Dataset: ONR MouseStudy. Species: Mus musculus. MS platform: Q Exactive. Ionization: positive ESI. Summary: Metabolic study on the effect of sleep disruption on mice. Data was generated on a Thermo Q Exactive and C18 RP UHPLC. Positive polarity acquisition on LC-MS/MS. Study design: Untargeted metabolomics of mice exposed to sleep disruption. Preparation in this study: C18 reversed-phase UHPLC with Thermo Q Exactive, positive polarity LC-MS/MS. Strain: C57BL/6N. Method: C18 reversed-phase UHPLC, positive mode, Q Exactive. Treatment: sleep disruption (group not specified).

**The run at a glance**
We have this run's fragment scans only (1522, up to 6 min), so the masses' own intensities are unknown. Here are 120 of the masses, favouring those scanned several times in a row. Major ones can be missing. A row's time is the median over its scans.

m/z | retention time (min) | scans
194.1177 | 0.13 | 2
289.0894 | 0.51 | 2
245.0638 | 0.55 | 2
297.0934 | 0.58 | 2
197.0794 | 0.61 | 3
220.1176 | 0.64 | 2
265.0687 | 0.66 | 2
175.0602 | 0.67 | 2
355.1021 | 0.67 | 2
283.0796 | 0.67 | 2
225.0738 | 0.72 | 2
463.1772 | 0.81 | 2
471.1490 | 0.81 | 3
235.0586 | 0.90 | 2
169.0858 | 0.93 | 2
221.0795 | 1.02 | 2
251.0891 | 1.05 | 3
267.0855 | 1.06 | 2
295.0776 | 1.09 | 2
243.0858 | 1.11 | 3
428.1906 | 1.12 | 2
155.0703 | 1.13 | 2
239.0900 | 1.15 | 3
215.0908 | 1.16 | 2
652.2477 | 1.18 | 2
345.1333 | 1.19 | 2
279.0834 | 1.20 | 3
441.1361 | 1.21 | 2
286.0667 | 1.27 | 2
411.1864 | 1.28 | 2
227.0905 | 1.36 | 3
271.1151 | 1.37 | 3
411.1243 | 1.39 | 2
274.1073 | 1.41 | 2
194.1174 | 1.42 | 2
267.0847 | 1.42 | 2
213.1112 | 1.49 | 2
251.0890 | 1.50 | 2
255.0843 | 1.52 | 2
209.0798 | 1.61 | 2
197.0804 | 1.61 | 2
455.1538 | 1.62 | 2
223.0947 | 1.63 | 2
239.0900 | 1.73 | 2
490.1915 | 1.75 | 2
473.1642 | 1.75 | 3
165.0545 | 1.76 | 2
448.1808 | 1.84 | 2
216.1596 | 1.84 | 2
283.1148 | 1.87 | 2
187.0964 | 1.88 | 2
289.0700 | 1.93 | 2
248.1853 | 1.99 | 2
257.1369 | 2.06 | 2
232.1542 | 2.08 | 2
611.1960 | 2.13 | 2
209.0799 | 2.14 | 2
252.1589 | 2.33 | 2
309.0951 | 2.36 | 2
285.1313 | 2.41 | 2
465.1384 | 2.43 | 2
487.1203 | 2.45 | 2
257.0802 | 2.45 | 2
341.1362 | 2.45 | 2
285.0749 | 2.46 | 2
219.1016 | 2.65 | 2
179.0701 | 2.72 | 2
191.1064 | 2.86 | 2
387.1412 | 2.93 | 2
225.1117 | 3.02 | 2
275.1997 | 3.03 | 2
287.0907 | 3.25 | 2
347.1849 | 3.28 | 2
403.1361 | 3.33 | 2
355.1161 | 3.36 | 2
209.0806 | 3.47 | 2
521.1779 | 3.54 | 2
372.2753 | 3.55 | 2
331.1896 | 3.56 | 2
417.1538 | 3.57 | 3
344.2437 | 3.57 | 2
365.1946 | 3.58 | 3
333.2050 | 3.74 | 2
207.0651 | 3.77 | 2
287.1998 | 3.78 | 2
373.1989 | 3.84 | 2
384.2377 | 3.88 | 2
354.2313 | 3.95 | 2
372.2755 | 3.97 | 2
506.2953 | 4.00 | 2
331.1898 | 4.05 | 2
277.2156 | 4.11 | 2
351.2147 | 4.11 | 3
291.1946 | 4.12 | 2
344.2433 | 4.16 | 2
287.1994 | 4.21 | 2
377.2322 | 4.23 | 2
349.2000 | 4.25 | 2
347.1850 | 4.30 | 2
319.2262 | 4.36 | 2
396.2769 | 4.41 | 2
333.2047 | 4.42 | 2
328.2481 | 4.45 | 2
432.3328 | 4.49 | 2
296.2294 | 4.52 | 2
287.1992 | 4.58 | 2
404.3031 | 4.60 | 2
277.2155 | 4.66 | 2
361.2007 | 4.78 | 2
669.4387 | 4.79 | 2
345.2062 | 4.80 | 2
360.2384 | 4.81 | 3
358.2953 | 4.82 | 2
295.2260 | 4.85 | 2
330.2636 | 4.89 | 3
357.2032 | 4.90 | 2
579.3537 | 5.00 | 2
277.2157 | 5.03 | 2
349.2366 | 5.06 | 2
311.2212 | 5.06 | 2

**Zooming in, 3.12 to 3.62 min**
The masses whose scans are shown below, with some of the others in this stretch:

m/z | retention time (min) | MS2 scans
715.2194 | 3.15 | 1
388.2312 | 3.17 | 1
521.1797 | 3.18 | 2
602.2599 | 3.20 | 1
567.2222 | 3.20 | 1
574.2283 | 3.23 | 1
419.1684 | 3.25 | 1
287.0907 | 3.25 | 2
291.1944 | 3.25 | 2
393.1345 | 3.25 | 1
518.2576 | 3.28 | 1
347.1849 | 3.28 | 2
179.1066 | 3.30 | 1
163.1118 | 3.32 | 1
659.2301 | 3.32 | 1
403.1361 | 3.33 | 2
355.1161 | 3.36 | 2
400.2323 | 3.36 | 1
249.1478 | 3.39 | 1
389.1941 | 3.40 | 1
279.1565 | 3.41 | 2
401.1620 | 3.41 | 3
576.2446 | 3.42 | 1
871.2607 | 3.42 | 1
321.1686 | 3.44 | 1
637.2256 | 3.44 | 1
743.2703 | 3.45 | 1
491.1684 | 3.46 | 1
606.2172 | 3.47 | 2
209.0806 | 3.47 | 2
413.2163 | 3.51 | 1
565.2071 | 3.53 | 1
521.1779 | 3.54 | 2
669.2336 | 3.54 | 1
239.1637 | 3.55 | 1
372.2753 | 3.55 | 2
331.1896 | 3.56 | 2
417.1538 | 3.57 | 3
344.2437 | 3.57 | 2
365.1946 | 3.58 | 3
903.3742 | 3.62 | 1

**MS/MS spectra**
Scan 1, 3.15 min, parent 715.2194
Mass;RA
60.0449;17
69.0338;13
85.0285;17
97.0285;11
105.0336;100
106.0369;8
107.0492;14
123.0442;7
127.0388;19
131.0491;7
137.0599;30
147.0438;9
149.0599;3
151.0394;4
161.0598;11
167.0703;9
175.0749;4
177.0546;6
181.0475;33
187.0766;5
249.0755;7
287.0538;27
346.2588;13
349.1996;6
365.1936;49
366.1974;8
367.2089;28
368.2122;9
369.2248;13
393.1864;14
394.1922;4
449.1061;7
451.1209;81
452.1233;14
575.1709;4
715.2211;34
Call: Small ions: 123.0442 C7H7O2+, 85.0285 C4H5O2+, 69.0338 C4H5O+, 60.0449 C2H6NO+. No confident formula. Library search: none.

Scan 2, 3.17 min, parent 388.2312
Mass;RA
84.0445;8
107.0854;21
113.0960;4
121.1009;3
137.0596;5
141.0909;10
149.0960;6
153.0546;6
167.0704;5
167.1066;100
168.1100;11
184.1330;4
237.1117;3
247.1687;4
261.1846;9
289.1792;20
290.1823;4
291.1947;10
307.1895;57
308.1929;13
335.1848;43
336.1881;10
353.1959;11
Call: C19H34NO7+; most likely C19H30O7 as [M+NH4]+. No structure assigned. (p = 0.74).
Peak assignments:
  m/z 107.0854 C8H11+
  m/z 113.0960 C7H13O+
  m/z 137.0596 C8H9O2+
  m/z 141.0909 C8H13O2+
  m/z 149.0960 C10H13O+
  m/z 153.0546 C8H9O3+
  m/z 167.0704 C9H11O3+
  m/z 167.1066 C10H15O2+
  m/z 261.1846 C17H25O2+
  m/z 289.1792 C18H25O3+
  m/z 291.1947 C18H27O3+
  m/z 307.1895 C18H27O4+
  m/z 335.1848 C19H27O5+ loss of 2 H2O + NH3
  m/z 353.1959 C19H29O6+ loss of H2O + NH3

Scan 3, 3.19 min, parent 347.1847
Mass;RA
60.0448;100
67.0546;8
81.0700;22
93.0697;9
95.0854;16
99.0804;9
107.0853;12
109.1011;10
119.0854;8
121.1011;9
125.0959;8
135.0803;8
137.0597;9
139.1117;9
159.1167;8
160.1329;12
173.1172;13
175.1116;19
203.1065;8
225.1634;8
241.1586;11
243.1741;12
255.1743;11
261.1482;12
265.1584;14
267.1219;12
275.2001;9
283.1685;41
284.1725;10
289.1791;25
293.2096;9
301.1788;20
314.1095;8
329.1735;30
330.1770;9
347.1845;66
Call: C20H27O5+; most likely C20H26O5 as [M+H]+. No structure assigned. (p = 0.84).
Peak assignments:
  m/z 67.0546 C5H7+
  m/z 81.0700 C6H9+
  m/z 93.0697 C7H9+
  m/z 95.0854 C7H11+
  m/z 99.0804 C6H11O+
  m/z 107.0853 C8H11+
  m/z 109.1011 C8H13+
  m/z 119.0854 C9H11+
  m/z 121.1011 C9H13+
  m/z 125.0959 C8H13O+
  m/z 135.0803 C9H11O+
  m/z 137.0597 C8H9O2+
  m/z 139.1117 C9H15O+
  m/z 159.1167 C12H15+ loss of C8H12O5
  m/z 173.1172 C9H17O3+ loss of C11H10O2
  m/z 175.1116 C12H15O+ loss of C8H12O4
  m/z 203.1065 C13H15O2+ loss of C7H12O3
  m/z 225.1634 C17H21+ loss of C3H6O5
  m/z 241.1586 C17H21O+ loss of C3H6O4
  m/z 243.1741 C17H23O+ loss of C3H4O4
  m/z 255.1743 C18H23O+ loss of C2H4O4
  m/z 261.1482 C16H21O3+ loss of C4H6O2
  m/z 265.1584 C19H21O+
  m/z 267.1219 C14H19O5+ loss of C6H8
  m/z 275.2001 C18H27O2+ loss of C2O3
  m/z 283.1685 C19H23O2+ loss of CH2O2 + H2O
  m/z 289.1791 C18H25O3+ loss of C2H2O2
  m/z 301.1788 C19H25O3+ loss of CH2O2
  m/z 329.1735 C20H25O4+ loss of H2O
  m/z 347.1845 precursor
Possible structures for C20H26O5 [M+H]+ (probability):
  Macrocalin A, C=C1C(=O)C23CC1CCC2C12COC(O)C1C(C)(C)CCC2OC3=O, p=0.08
  C=C1C2CCC3C(C2)(C(=O)OCC32C3CCC4(C)COC(O3)C42)C1O, p=0.03
  not listed, p=0.89

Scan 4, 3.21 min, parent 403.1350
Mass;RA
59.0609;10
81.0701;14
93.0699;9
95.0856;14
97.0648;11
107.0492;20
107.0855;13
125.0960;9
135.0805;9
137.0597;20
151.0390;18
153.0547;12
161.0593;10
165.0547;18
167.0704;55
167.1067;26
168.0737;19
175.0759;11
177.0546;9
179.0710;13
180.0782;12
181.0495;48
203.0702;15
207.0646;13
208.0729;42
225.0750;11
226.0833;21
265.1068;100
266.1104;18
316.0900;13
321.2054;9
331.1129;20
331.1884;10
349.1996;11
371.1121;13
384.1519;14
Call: Small ions: 107.0855 C8H11+, 95.0856 C7H11+, 93.0699 C7H9+, 81.0701 C6H9+, 59.0609 C2H7N2+. Tentative formulas, best first: C16H23N2O10+ 0.18. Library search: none.

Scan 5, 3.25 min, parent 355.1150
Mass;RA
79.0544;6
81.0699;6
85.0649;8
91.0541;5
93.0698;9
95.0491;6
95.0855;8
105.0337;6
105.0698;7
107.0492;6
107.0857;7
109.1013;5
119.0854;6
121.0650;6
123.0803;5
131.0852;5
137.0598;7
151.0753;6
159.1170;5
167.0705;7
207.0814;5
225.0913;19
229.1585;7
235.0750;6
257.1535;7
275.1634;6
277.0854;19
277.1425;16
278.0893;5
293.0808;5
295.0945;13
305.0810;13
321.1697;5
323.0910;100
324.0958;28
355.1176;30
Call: Ion formula probably C18H20NaO6+.

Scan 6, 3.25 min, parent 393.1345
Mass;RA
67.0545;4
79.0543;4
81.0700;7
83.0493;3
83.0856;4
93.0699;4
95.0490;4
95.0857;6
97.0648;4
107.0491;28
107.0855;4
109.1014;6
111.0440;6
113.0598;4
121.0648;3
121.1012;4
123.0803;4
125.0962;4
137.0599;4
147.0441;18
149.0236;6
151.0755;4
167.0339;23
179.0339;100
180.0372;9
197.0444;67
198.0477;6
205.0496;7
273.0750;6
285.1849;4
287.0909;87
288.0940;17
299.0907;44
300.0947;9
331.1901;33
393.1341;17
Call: C23H21O6+; most likely C23H20O6 as [M+H]+. No structure assigned. (p = 0.95). Class: Diarylheptanoids.
Peak assignments:
  m/z 67.0545 C5H7+
  m/z 79.0543 C6H7+
  m/z 81.0700 C6H9+
  m/z 83.0856 C6H11+
  m/z 95.0857 C7H11+
  m/z 97.0648 C6H9O+
  m/z 107.0491 C7H7O+
  m/z 109.1014 C8H13+
  m/z 111.0440 C6H7O2+
  m/z 113.0598 C6H9O2+
  m/z 123.0803 C8H11O+
  m/z 125.0962 C8H13O+
  m/z 147.0441 C9H7O2+
  m/z 149.0236 C8H5O3+
  m/z 167.0339 C8H7O4+
  m/z 179.0339 C9H7O4+
  m/z 197.0444 C9H9O5+ loss of C14H12O
  m/z 205.0496 C11H9O4+ loss of C12H12O2
  m/z 273.0750 C15H13O5+ loss of C8H8O
  m/z 287.0909 C16H15O5+ loss of C7H6O
  m/z 299.0907 C17H15O5+ loss of C6H6O
  m/z 393.1341 precursor
Possible structures for C23H20O6 [M+H]+ (probability):
  COc1cc(O)c(Cc2ccccc2O)c(O)c1C(=O)C=Cc1ccc(O)cc1, p=0.17
  methylphelligrin A, COc1cc2c(c(O)c1Cc1ccccc1O)C(=O)CC(c1ccc(O)cc1)O2, p=0.14
  Methylphelligrin B, COc1cc(O)c2c(c1Cc1ccccc1O)OC(c1ccc(O)cc1)CC2=O, p=0.11
  COc1cc(O)c(Cc2ccccc2O)c2c1C(=O)CC(c1ccc(O)cc1)O2 (in silico), p=0.10
  not listed, p=0.48

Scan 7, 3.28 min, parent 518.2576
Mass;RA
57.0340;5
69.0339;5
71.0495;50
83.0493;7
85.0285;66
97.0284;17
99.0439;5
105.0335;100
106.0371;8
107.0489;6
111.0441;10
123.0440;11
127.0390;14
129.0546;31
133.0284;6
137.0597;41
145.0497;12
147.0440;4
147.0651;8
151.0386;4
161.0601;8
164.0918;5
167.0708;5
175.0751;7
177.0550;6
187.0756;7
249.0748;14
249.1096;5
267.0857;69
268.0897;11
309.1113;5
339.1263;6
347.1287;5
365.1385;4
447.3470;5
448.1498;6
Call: C24H40NO11+; most likely C24H36O11 as [M+NH4]+. No structure assigned. (p = 0.88).
Peak assignments:
  m/z 57.0340 C3H5O+
  m/z 69.0339 C4H5O+
  m/z 71.0495 C4H7O+
  m/z 83.0493 C5H7O+
  m/z 85.0285 C4H5O2+
  m/z 97.0284 C5H5O2+
  m/z 99.0439 C5H7O2+
  m/z 105.0335 C7H5O+
  m/z 107.0489 C7H7O+
  m/z 111.0441 C6H7O2+
  m/z 123.0440 C7H7O2+
  m/z 127.0390 C6H7O3+
  m/z 129.0546 C6H9O3+
  m/z 133.0284 C8H5O2+
  m/z 137.0597 C8H9O2+
  m/z 145.0497 C6H9O4+
  m/z 147.0440 C9H7O2+
  m/z 147.0651 C6H11O4+
  m/z 161.0601 C10H9O2+
  m/z 164.0918 C6H14NO4+
  m/z 167.0708 C9H11O3+
  m/z 175.0751 C11H11O2+
  m/z 177.0550 C10H9O3+
  m/z 187.0756 C12H11O2+
  m/z 249.0748 C13H13O5+
  m/z 267.0857 C13H15O6+

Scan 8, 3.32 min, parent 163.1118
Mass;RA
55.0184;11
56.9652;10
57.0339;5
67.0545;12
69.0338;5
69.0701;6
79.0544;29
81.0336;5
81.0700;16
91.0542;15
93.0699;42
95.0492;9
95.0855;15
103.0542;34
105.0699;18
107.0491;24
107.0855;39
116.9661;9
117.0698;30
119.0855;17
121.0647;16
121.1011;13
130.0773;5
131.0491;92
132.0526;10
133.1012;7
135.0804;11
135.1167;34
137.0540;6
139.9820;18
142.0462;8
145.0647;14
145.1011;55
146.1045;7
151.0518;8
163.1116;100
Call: Ion formula C11H15O+; adduct and structure open. (p = 1.00).
Peak assignments:
  m/z 55.0184 C3H3O+ loss of C8H12
  m/z 57.0339 C3H5O+ loss of C8H10
  m/z 67.0545 C5H7+ loss of C6H8O
  m/z 69.0338 C4H5O+ loss of C7H10
  m/z 69.0701 C5H9+ loss of C6H6O
  m/z 79.0544 C6H7+ loss of C5H8O
  m/z 81.0336 C5H5O+ loss of C6H10
  m/z 81.0700 C6H9+ loss of C5H6O
  m/z 91.0542 C7H7+ loss of C4H8O
  m/z 93.0699 C7H9+ loss of C4H6O
  m/z 95.0492 C6H7O+ loss of C5H8
  m/z 95.0855 C7H11+ loss of C4H4O
  m/z 103.0542 C8H7+ loss of C3H8O
  m/z 105.0699 C8H9+ loss of C3H6O
  m/z 107.0491 C7H7O+ loss of C4H8
  m/z 107.0855 C8H11+ loss of C3H4O
  m/z 117.0698 C9H9+ loss of C2H6O
  m/z 119.0855 C9H11+ loss of C2H4O
  m/z 121.0647 C8H9O+ loss of C3H6
  m/z 121.1011 C9H13+ loss of C2H2O
  m/z 133.1012 C10H13+ loss of CH2O
  m/z 135.0804 C9H11O+ loss of C2H4
  m/z 135.1167 C10H15+ loss of CO
  m/z 145.1011 C11H13+ loss of H2O
  m/z 163.1116 precursor

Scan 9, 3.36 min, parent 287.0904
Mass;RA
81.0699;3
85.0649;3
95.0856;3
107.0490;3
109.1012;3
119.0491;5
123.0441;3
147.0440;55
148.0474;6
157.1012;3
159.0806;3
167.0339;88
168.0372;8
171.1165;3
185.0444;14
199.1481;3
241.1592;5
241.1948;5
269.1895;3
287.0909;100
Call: [M+H]+ of C16H14O5. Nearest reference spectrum Sakuranetin, COc1cc(O)c2c(c1)OC(c1ccc(O)cc1)CC2=O; the fit is partial, so an isomer is as likely. Class: Flavonoids.
Peak assignments:
  m/z 107.0490 C7H7O+ loss of C9H8O4
  m/z 119.0491 C8H7O+ loss of C8H8O4
  m/z 123.0441 C7H7O2+ loss of C9H8O3
  m/z 147.0440 C9H7O2+ loss of C7H8O3
  m/z 167.0339 C8H7O4+ loss of C8H8O
  m/z 287.0909 precursor

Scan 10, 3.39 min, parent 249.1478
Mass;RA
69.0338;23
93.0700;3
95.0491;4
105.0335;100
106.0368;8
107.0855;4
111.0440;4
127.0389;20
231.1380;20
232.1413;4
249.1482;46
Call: Ion formula probably C15H21O3+. A better scan would help confirm this. (p = 0.81).
Peak assignments:
  m/z 69.0338 C4H5O+ loss of C11H16O2
  m/z 105.0335 C7H5O+ loss of C8H16O2
  m/z 127.0389 C6H7O3+ loss of C9H14
  m/z 231.1380 C15H19O2+ loss of H2O
  m/z 249.1482 precursor

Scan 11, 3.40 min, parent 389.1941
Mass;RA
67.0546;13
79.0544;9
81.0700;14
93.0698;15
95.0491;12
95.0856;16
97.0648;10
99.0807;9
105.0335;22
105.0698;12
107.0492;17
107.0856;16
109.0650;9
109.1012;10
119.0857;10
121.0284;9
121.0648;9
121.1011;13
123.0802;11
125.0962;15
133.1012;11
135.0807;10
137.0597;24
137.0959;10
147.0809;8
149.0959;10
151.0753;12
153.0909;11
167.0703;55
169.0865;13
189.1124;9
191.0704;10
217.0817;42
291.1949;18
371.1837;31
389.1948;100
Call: Ion formula probably C22H29O6+. This spectrum alone may not be enough to confirm it. (p = 0.57).
Peak assignments:
  m/z 67.0546 C5H7+
  m/z 79.0544 C6H7+
  m/z 81.0700 C6H9+
  m/z 93.0698 C7H9+
  m/z 95.0491 C6H7O+
  m/z 95.0856 C7H11+
  m/z 97.0648 C6H9O+
  m/z 99.0807 C6H11O+
  m/z 105.0335 C7H5O+
  m/z 105.0698 C8H9+
  m/z 107.0492 C7H7O+
  m/z 107.0856 C8H11+
  m/z 109.0650 C7H9O+
  m/z 109.1012 C8H13+
  m/z 119.0857 C9H11+
  m/z 121.0284 C7H5O2+
  m/z 121.0648 C8H9O+
  m/z 121.1011 C9H13+
  m/z 123.0802 C8H11O+
  m/z 125.0962 C8H13O+
  m/z 133.1012 C10H13+
  m/z 135.0807 C9H11O+
  m/z 137.0597 C8H9O2+
  m/z 137.0959 C9H13O+
  m/z 147.0809 C10H11O+
  m/z 149.0959 C10H13O+
  m/z 151.0753 C9H11O2+
  m/z 153.0909 C9H13O2+
  m/z 167.0703 C9H11O3+
  m/z 169.0865 C9H13O3+
  m/z 189.1124 C9H17O4+
  m/z 191.0704 C11H11O3+ loss of C11H18O3
  m/z 291.1949 C18H27O3+ loss of C4H2O3
  m/z 371.1837 C22H27O5+ loss of H2O
  m/z 389.1948 precursor

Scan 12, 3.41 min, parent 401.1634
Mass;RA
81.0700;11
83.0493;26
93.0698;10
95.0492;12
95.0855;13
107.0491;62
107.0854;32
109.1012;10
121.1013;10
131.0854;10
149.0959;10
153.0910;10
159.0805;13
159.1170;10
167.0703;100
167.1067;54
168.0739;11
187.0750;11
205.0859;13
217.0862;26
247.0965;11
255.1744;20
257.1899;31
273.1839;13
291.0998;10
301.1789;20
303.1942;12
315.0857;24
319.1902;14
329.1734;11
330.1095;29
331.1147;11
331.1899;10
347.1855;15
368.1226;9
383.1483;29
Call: Small ions: 159.1170 C12H15+, 131.0854 C10H11+, 121.1013 C9H13+, 109.1012 C8H13+, 107.0854 C8H11+, 95.0855 C7H11+, 93.0698 C7H9+, 83.0493 C5H7O+, 81.0700 C6H9+. Tentative formulas, best first: C20H25N4O3S+ 0.26. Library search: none.

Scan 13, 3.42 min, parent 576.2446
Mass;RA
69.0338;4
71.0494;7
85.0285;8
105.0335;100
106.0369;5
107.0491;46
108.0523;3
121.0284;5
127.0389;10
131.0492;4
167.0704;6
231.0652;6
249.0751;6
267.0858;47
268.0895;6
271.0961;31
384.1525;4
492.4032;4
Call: Ion formula probably C29H38NO11+. (p = 0.69).
Peak assignments:
  m/z 71.0494 C4H7O+
  m/z 85.0285 C4H5O2+
  m/z 105.0335 C7H5O+
  m/z 107.0491 C7H7O+
  m/z 121.0284 C7H5O2+
  m/z 127.0389 C6H7O3+
  m/z 167.0704 C9H11O3+
  m/z 231.0652 C13H11O4+
  m/z 249.0751 C13H13O5+
  m/z 267.0858 C13H15O6+
  m/z 271.0961 C16H15O4+

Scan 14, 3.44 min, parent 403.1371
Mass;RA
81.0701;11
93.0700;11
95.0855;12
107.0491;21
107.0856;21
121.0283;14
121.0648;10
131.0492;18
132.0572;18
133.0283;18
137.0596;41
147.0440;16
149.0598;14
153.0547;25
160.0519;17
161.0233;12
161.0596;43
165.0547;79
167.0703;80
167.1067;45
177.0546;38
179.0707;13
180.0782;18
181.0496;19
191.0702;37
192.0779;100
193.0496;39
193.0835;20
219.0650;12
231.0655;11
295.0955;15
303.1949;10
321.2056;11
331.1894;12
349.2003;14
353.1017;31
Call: Tentatively Bilagrewin, COc1cc(C2Oc3cc(C=CC=O)cc(OC)c3OC2CO)cc(OC)c1O or a related isomer (C21H22O8, [M+H]+). (p = 0.51). Class: Benzodioxanes.
Peak assignments:
  m/z 81.0701 C6H9+
  m/z 93.0700 C7H9+
  m/z 95.0855 C7H11+
  m/z 107.0491 C7H7O+
  m/z 107.0856 C8H11+
  m/z 121.0283 C7H5O2+
  m/z 121.0648 C8H9O+
  m/z 131.0492 C9H7O+
  m/z 132.0572 C9H8O+•
  m/z 133.0283 C8H5O2+
  m/z 137.0596 C8H9O2+
  m/z 147.0440 C9H7O2+
  m/z 149.0598 C9H9O2+
  m/z 153.0547 C8H9O3+
  m/z 160.0519 C10H8O2+•
  m/z 161.0233 C9H5O3+
  m/z 161.0596 C10H9O2+
  m/z 165.0547 C9H9O3+
  m/z 167.0703 C9H11O3+
  m/z 167.1067 C10H15O2+
  m/z 177.0546 C10H9O3+
  m/z 179.0707 C10H11O3+
  m/z 180.0782 C10H12O3+•
  m/z 181.0496 C9H9O4+
  m/z 191.0702 C11H11O3+
  m/z 192.0779 C11H12O3+•
  m/z 193.0496 C10H9O4+
  m/z 219.0650 C12H11O4+ loss of C9H12O4
  m/z 231.0655 C13H11O4+ loss of C8H12O4
  m/z 295.0955 C18H15O4+ loss of C3H8O4
  m/z 353.1017 C20H17O6+
Possible structures for C21H22O8 [M+H]+ (probability):
  Bilagrewin, COc1cc(C2Oc3cc(C=CC=O)cc(OC)c3OC2CO)cc(OC)c1O, p=0.24
  not listed, p=0.76

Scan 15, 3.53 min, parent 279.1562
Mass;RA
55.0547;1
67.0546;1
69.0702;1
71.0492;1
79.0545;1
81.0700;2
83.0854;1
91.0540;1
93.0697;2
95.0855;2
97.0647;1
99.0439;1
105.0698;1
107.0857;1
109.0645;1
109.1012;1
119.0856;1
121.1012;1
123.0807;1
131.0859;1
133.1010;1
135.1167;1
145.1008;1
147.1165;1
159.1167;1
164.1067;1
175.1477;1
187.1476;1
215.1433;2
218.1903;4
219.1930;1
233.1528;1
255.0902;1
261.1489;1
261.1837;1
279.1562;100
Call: Ion formula C14H24NaO4+; adduct and structure open. This ion alone may not settle the call. (p = 0.96).
Peak assignments:
  m/z 55.0547 C4H7+
  m/z 67.0546 C5H7+
  m/z 69.0702 C5H9+
  m/z 71.0492 C4H7O+
  m/z 79.0545 C6H7+
  m/z 81.0700 C6H9+ loss of C8H15NaO4
  m/z 83.0854 C6H11+ loss of C8H13NaO4
  m/z 91.0540 C7H7+
  m/z 93.0697 C7H9+ loss of C7H15NaO4
  m/z 95.0855 C7H11+ loss of C7H13NaO4
  m/z 97.0647 C6H9O+ loss of C8H15NaO3
  m/z 99.0439 C5H7O2+ loss of C9H17NaO2
  m/z 105.0698 C8H9+
  m/z 107.0857 C8H11+ loss of C6H13NaO4
  m/z 109.0645 C7H9O+ loss of C7H15NaO3
  m/z 109.1012 C8H13+ loss of C6H11NaO4
  m/z 119.0856 C9H11+
  m/z 121.1012 C9H13+ loss of C5H11NaO4
  m/z 123.0807 C8H11O+ loss of C6H13NaO3
  m/z 131.0859 C10H11+
  m/z 133.1010 C10H13+
  m/z 135.1167 C10H15+ loss of C4H9NaO4
  m/z 145.1008 C11H13+
  m/z 147.1165 C11H15+
  m/z 159.1167 C12H15+
  m/z 175.1477 C13H19+
  m/z 187.1476 C14H19+
  m/z 279.1562 precursor

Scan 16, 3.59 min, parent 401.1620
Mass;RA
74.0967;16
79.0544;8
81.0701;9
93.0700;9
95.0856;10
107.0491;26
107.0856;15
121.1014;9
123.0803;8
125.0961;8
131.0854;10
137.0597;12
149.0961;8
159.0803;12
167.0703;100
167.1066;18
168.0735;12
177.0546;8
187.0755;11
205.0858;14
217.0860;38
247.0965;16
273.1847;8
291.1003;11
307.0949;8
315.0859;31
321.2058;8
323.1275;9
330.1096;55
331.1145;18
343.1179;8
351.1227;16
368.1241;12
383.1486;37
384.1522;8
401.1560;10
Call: [M+H-H2O]+ of C22H26O8, probably syringaresinol, COc1cc(C2OCC3C(c4cc(OC)c(O)c(OC)c4)OCC23)cc(OC)c1O. (p = 0.89).
Peak assignments:
  m/z 79.0544 C6H7+
  m/z 81.0701 C6H9+
  m/z 93.0700 C7H9+
  m/z 95.0856 C7H11+
  m/z 107.0491 C7H7O+
  m/z 107.0856 C8H11+
  m/z 121.1014 C9H13+
  m/z 123.0803 C8H11O+
  m/z 125.0961 C8H13O+
  m/z 131.0854 C10H11+
  m/z 137.0597 C8H9O2+
  m/z 149.0961 C10H13O+
  m/z 159.0803 C11H11O+
  m/z 167.0703 C9H11O3+
  m/z 167.1066 C10H15O2+
  m/z 177.0546 C10H9O3+
  m/z 187.0755 C12H11O2+
  m/z 205.0858 C12H13O3+ loss of C10H12O4
  m/z 217.0860 C13H13O3+ loss of C9H12O4
  m/z 247.0965 C14H15O4+ loss of C8H10O3
  m/z 291.1003 C19H15O3+
  m/z 307.0949 C19H15O4+
  m/z 315.0859 C17H15O6+ loss of C5H10O
  m/z 323.1275 C20H19O4+ loss of C2H6O3
  m/z 330.1096 C18H18O6+•
  m/z 343.1179 C19H19O6+ loss of C3H6O
  m/z 351.1227 C21H19O5+
  m/z 368.1241 C21H20O6+•
  m/z 383.1486 C22H23O6+ loss of H2O
  m/z 401.1560 precursor
Possible structures for C22H26O8 [M+H-H2O]+ (probability):
  syringaresinol, COc1cc(C2OCC3C(c4cc(OC)c(O)c(OC)c4)OCC23)cc(OC)c1O, p=0.89
  not listed, p=0.11

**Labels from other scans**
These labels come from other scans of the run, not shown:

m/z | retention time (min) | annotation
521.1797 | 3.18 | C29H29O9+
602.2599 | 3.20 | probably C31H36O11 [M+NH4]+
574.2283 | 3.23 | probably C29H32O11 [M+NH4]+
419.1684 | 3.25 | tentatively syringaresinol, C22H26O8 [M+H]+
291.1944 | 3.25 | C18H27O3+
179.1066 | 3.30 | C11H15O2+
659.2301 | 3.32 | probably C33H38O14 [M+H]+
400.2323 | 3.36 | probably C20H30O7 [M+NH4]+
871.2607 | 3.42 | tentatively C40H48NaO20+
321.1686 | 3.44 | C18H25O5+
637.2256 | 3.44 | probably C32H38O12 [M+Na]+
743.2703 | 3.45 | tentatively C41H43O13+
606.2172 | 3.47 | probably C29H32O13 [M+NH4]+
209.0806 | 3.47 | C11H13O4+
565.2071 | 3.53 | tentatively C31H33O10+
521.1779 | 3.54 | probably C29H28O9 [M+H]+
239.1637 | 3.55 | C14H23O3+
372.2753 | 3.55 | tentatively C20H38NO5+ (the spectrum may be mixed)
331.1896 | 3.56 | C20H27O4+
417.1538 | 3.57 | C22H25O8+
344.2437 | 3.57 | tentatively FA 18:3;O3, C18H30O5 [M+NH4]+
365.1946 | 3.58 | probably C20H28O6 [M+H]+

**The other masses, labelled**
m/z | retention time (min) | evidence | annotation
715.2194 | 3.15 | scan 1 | not assigned
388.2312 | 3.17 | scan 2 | probably C19H30O7 [M+NH4]+
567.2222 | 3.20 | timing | probably [M+H-H2O]+ of the molecule that gives 602.2599 (C31H36O11)
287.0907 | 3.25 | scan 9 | tentatively Sakuranetin or an isomer, C16H14O5 [M+H]+
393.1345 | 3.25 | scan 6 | probably C23H20O6 [M+H]+
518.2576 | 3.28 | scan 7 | probably C24H36O11 [M+NH4]+
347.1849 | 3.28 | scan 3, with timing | probably [M+H-2H2O]+ of the molecule that gives 400.2323 (C20H30O7)
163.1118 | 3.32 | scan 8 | C11H15O+
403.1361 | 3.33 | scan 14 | tentatively Bilagrewin or an isomer, C21H22O8 [M+H]+
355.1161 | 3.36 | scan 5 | tentatively C18H20NaO6+
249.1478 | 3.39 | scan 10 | tentatively C15H21O3+
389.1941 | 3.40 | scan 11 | tentatively C22H29O6+
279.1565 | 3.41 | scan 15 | probably C14H24NaO4+
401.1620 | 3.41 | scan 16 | likely syringaresinol, C22H26O8 [M+H-H2O]+
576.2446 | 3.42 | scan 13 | tentatively C29H38NO11+
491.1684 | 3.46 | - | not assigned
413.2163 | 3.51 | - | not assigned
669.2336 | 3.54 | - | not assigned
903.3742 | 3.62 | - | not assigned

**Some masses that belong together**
- At 3.20 min, 2 masses probably come from one molecule, C31H36O11: 602.2599 [M+NH4]+ and 567.2222 [M+H-H2O]+.
- At 3.36 min, 2 masses probably come from one molecule, C20H30O7: 400.2323 [M+NH4]+ and 347.1849 [M+H-2H2O]+.